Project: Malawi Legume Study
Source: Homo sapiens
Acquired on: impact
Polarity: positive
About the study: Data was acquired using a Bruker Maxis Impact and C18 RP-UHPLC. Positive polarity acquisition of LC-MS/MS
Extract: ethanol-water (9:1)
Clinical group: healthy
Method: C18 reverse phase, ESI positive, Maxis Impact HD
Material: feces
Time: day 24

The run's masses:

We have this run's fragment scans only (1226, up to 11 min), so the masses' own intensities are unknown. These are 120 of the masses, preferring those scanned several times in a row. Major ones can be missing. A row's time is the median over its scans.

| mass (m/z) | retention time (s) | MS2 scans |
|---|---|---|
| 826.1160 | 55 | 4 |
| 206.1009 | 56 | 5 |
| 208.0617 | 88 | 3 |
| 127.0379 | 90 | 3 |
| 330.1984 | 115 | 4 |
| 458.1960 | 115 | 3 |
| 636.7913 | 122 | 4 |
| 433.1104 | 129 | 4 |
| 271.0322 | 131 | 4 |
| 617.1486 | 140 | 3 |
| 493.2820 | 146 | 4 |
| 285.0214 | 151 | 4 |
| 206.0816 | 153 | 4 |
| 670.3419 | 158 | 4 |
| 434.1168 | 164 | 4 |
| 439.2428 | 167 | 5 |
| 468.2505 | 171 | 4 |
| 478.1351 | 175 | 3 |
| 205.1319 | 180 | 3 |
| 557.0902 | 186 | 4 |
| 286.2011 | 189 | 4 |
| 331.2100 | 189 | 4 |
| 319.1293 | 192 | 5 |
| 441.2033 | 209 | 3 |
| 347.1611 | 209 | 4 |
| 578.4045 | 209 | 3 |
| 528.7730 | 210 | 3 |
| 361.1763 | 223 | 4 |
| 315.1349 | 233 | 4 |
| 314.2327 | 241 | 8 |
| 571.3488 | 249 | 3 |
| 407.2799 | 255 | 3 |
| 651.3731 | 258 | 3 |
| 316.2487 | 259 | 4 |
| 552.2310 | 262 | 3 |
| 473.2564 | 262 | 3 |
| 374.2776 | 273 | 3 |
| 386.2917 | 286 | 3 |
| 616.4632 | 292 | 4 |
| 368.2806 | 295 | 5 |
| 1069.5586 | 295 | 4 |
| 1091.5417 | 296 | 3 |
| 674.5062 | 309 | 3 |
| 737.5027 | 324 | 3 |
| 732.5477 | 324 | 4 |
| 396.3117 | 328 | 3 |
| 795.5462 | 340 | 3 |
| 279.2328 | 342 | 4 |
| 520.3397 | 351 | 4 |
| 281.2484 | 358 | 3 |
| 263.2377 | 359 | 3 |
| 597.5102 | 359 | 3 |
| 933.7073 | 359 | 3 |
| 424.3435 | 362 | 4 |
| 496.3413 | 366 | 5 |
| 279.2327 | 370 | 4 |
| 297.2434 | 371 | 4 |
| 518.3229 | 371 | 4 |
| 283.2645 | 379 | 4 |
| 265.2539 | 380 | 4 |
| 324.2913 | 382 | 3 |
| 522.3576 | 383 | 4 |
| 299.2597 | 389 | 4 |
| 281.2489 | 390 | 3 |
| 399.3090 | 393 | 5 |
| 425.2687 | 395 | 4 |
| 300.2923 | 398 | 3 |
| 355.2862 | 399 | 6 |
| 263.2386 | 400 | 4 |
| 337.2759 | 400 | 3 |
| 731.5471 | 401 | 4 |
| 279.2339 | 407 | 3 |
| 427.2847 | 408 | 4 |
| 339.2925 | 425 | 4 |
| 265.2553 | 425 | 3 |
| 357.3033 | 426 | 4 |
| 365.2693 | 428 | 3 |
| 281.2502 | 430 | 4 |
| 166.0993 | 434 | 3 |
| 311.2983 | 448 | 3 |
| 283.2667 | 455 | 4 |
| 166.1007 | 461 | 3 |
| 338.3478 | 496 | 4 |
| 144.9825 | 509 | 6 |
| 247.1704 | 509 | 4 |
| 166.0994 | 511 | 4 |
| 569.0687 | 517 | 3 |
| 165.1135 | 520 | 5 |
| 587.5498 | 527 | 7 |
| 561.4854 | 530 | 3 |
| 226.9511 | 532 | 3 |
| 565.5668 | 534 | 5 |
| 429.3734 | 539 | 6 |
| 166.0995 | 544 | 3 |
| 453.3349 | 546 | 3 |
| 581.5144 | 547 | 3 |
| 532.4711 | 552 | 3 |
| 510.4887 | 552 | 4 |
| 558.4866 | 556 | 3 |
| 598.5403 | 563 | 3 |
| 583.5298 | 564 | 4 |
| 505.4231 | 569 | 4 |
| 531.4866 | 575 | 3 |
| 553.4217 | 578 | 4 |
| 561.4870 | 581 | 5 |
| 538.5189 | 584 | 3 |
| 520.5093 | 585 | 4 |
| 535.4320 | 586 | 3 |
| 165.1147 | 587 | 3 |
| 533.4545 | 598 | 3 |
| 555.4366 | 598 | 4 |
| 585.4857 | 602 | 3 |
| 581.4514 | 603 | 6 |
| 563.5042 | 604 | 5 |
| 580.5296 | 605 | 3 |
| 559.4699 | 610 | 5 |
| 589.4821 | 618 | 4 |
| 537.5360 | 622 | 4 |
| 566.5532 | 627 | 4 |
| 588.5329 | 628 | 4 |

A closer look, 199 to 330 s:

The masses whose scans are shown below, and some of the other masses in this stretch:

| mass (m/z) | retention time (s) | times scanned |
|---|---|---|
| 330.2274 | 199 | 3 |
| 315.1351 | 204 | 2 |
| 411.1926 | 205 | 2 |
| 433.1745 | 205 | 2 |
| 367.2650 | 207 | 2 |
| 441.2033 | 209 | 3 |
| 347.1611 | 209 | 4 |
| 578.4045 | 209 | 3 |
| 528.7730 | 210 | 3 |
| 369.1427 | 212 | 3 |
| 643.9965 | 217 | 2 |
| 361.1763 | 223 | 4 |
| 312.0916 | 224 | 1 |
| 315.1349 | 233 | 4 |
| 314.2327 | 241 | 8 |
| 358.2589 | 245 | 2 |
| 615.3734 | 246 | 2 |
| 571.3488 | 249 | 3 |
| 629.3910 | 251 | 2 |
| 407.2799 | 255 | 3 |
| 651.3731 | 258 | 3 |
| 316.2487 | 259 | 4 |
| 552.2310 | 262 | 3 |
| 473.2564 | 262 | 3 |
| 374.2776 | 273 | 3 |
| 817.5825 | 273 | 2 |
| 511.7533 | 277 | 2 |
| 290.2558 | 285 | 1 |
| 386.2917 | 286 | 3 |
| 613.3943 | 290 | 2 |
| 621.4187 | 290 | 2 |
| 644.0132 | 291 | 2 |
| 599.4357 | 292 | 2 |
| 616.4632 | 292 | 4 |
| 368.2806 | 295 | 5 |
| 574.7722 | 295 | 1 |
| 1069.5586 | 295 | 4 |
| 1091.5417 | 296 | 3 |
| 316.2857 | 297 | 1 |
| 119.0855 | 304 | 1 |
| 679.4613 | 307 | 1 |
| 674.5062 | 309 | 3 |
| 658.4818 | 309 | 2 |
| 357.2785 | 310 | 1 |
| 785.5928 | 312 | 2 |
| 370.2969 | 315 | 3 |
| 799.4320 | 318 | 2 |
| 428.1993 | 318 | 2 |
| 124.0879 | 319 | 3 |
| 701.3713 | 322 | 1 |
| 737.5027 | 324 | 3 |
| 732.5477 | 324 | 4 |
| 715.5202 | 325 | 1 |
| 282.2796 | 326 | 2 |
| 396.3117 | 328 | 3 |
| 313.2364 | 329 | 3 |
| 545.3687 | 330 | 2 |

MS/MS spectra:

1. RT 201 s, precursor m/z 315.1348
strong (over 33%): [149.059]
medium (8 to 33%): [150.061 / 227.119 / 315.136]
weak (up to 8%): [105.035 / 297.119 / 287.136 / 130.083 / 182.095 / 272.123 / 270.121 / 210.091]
Ion formula C17H19N2O4+; adduct and structure open. This scan alone may not settle the call.

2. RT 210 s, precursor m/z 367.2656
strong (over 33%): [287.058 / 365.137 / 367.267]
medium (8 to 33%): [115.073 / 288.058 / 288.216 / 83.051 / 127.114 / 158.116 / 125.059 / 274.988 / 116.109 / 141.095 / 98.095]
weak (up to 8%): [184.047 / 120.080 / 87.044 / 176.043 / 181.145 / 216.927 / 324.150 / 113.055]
Small ions: 116.109 C6H14NO+, 87.044 C4H7O2+.

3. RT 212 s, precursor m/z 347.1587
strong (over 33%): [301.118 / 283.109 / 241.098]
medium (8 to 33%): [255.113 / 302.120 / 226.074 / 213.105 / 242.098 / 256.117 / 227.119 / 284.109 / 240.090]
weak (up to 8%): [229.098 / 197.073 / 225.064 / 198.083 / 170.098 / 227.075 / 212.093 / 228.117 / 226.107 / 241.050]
Ion C18H23N2O5+, likely [M+H]+ of C18H22N2O5; structure open.
Assigned peaks:
- m/z 170.098 C12H12N+
- m/z 197.073 C12H9N2O+
- m/z 212.093 C10H14NO4+
- m/z 226.074 C10H12NO5+
- m/z 227.119 C14H15N2O+
- m/z 229.098 C13H13N2O2+
- m/z 241.098 C14H13N2O2+
- m/z 255.113 C15H15N2O2+ (C3H8O3 lost)
- m/z 283.109 C16H15N2O3+
- m/z 301.118 C16H17N2O4+ (C2H6O lost)

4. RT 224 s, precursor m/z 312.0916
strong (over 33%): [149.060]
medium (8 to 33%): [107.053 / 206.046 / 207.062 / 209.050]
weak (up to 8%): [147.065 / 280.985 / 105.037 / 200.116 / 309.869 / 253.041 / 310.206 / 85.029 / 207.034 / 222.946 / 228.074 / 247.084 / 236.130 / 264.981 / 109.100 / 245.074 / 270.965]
Small ions: 85.029 C4H5O2+. Formula candidates: C14H18NO5S+ 0.15.

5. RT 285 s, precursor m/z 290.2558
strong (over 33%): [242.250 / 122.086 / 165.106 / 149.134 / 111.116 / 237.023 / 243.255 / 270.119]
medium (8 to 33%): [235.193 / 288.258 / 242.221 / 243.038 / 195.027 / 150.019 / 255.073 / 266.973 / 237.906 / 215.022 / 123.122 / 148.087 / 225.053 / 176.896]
Unassigned.

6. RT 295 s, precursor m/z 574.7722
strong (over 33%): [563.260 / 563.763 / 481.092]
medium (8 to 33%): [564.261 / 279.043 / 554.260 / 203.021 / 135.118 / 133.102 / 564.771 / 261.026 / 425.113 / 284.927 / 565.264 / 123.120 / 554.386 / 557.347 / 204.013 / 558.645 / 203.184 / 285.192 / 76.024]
Small ions: 135.118 C10H15+, 133.102 C10H13+.

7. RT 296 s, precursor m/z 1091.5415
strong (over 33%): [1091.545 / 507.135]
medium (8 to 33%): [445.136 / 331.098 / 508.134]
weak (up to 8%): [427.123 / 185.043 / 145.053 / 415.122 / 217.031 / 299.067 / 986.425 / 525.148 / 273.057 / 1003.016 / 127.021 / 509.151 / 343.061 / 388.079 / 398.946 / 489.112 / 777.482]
[M+Na]+ of C54H84O21; probably Soyasaponin bg, CC1=C(O)C(=O)CC(OC2CC(C)(C)CC3C4=CCC5C6(C)CCC(OC7OC(C(=O)O)C(O)C(O)C7OC7OC(CO)C(O)C(O)C7OC7OC(C)C(O)C(O)C7O)C(C)(CO)C6CCC5(C)C4(C)CCC23C)O1 or a near isomer. Likely class: Prenol lipids.
Assigned peaks:
- m/z 185.043 C6H10NaO5+
- m/z 331.098 C21H15O4+
- m/z 1091.545 C54H84NaO21+ precursor

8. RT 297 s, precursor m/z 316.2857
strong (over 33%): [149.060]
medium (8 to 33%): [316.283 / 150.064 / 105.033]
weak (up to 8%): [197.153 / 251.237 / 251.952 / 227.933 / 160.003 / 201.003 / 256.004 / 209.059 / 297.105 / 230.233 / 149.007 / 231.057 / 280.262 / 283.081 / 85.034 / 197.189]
Ion formula C18H38NO3+; adduct and structure open. This scan alone may not settle the call.

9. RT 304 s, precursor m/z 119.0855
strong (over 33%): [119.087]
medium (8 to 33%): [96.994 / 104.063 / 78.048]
Ion formula probably C9H11+. This scan alone may not settle the call.

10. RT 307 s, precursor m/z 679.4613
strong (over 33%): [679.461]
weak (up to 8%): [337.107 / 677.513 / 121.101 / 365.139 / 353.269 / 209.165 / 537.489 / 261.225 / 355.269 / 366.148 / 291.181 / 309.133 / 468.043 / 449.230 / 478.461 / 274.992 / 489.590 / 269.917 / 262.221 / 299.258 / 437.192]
Ion formula probably C33H68NaO12+. Another ion of the same compound would help confirm this.

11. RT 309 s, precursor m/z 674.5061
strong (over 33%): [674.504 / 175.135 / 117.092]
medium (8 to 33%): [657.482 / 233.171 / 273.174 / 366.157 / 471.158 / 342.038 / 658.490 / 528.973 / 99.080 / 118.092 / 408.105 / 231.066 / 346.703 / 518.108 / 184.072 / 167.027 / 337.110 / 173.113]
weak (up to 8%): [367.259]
Ion formula probably C33H72NO12+. This scan alone may not settle the call.

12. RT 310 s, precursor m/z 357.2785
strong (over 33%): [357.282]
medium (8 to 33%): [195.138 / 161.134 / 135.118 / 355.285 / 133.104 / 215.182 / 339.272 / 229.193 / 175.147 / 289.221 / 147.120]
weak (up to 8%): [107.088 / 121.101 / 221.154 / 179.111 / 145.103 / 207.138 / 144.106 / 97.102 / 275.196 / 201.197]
Ion formula C24H37O2+; adduct and structure open.

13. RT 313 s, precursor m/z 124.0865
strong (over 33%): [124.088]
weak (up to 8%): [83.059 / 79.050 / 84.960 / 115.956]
Ion formula C6H10N3+; adduct and structure open. This scan alone may not settle the call.

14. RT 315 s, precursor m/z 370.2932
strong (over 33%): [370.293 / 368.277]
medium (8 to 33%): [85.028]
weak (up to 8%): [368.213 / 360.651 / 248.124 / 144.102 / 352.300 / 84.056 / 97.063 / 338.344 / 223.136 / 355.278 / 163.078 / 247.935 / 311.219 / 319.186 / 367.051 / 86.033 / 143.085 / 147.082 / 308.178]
Losses from the precursor: C3H9N to 311.219. Small ions: 85.028 C4H5O2+.

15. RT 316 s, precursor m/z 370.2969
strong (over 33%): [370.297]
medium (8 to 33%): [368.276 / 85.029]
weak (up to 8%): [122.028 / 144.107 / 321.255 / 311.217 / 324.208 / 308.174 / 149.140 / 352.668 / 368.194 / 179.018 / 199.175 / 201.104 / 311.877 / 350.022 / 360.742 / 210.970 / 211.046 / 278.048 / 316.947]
Ion formula C21H40NO4+; adduct and structure open. This scan alone may not settle the call.

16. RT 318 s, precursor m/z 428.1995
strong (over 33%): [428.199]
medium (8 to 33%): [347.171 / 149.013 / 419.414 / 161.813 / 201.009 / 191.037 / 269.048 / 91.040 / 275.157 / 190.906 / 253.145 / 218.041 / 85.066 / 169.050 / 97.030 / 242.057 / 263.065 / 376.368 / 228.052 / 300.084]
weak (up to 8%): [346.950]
Small ions: 97.030 C5H5O2+, 85.066 C5H9O+.

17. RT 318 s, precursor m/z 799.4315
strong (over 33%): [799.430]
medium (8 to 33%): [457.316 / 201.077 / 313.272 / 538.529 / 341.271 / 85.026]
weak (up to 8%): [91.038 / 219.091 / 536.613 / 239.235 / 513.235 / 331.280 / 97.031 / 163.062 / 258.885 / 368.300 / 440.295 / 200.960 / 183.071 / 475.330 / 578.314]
Losses from the precursor: C12H20O10 to 475.330.

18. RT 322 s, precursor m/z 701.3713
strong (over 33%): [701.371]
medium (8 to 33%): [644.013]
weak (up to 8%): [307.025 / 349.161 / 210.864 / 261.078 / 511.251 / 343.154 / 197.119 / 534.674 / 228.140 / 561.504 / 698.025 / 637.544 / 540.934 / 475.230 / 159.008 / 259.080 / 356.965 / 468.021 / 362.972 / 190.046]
Ion formula probably C33H58NaO14+. This scan alone may not settle the call.

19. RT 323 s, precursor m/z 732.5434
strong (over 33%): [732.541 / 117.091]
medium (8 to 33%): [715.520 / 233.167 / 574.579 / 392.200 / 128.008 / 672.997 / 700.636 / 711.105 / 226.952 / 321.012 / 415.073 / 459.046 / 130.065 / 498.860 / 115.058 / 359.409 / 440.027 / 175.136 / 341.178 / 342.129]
Losses from the precursor: NH3 to 715.520. Small ions: 130.065 C9H8N+. Possible markers: 130.065 (indole methylene).

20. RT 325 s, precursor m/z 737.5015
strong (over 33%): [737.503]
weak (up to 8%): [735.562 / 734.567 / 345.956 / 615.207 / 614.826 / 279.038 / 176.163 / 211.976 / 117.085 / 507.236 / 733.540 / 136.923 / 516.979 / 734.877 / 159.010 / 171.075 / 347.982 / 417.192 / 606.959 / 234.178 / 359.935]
Ion formula probably C36H74NaO13+. Another ion of the same compound would help confirm this.

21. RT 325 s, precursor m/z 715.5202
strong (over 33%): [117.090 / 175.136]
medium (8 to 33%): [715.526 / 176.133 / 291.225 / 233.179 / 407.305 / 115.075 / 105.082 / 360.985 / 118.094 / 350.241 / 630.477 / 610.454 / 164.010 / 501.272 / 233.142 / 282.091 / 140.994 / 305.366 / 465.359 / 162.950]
Ion formula probably C36H75O13+. This scan alone may not settle the call.

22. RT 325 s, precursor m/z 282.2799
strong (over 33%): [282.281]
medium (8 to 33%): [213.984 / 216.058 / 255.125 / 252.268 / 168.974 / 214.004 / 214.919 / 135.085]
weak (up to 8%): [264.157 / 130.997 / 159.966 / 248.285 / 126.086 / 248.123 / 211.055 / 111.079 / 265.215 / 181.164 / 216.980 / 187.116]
Ion formula probably C18H36NO+.

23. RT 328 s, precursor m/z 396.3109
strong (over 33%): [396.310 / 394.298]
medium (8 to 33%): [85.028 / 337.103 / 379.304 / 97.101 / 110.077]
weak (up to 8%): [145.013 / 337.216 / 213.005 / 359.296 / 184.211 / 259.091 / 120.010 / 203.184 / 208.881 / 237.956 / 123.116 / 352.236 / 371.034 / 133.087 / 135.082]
Ion formula probably C23H42NO4+.

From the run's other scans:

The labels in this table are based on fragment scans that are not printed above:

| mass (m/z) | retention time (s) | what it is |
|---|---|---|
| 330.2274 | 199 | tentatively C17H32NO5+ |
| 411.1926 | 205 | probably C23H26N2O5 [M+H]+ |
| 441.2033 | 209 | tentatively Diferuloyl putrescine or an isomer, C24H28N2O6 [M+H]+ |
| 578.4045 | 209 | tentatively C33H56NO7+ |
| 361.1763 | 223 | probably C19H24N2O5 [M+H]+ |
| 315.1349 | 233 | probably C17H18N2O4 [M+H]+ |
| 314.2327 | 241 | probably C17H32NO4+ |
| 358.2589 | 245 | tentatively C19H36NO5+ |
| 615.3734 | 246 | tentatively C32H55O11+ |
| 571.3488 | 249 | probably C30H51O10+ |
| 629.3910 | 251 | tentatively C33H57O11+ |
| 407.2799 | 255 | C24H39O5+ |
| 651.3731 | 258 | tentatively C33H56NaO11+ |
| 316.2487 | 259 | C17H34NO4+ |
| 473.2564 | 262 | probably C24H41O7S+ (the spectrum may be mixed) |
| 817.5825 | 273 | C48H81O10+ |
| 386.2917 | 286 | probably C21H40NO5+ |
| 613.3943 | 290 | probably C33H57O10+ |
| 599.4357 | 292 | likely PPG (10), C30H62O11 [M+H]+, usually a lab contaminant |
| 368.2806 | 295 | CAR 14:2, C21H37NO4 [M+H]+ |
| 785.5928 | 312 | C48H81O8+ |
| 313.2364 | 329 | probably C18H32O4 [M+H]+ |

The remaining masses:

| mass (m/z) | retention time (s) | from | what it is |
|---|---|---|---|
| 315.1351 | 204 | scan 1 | probably C17H19N2O4+ |
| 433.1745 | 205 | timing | probably [M+Na]+ of the molecule that gives 411.1926 (C23H26N2O5) |
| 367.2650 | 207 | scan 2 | unknown |
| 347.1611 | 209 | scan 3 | probably C18H22N2O5 [M+H]+ |
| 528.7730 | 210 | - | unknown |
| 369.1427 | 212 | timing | probably [M+Na]+ of the molecule that gives 347.1611 (C18H22N2O5) |
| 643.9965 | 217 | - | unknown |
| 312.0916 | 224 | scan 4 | unknown |
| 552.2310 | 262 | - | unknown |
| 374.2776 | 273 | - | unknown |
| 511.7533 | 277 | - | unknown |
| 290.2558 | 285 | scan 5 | unknown |
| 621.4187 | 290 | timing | probably [M+Na]+ of the molecule that gives 599.4357 (likely PPG (10)), usually a lab contaminant |
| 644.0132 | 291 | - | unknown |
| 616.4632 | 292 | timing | probably [M+NH4]+ of the molecule that gives 599.4357 (likely PPG (10)), usually a lab contaminant |
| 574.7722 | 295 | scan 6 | unknown |
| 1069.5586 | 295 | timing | probably [M+H]+ of the molecule that gives 1091.5417 (likely Soyasaponin bg or an isomer) |
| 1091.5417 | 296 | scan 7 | likely Soyasaponin bg or an isomer, C54H84O21 [M+Na]+ |
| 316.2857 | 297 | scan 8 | probably C18H38NO3+ |
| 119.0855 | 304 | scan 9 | tentatively C9H11+ |
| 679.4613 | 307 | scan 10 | tentatively C33H68NaO12+ |
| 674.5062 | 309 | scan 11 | tentatively C33H72NO12+ |
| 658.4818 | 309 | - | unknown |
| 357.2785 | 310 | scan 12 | probably C24H37O2+ |
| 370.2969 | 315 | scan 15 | probably C21H40NO4+ |
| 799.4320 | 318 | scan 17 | unknown |
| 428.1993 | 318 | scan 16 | unknown |
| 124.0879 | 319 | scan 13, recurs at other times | probably C6H10N3+ (perhaps background, or a peak's tail) |
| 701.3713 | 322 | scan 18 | tentatively C33H58NaO14+ |
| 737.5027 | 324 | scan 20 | tentatively C36H74NaO13+ |
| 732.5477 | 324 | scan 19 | unknown |
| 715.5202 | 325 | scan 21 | tentatively C36H75O13+ |
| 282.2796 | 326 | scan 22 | tentatively C18H36NO+ |
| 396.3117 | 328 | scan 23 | tentatively C23H42NO4+ |
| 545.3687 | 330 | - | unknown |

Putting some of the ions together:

- At 205 s, 2 masses probably come from one molecule, C23H26N2O5: 411.1926 [M+H]+ and 433.1745 [M+Na]+.
- At 209 s, 2 masses probably come from one molecule, C18H22N2O5: 347.1611 [M+H]+ and 369.1427 [M+Na]+.
- At 292 s, 3 masses probably come from one molecule, likely PPG (10) (C30H62O11), usually a lab contaminant: 599.4357 [M+H]+, 621.4187 [M+Na]+ and 616.4632 [M+NH4]+.
- At 296 s, 2 masses probably come from one molecule, likely Soyasaponin bg or an isomer (C54H84O21): 1091.5417 [M+Na]+ and 1069.5586 [M+H]+.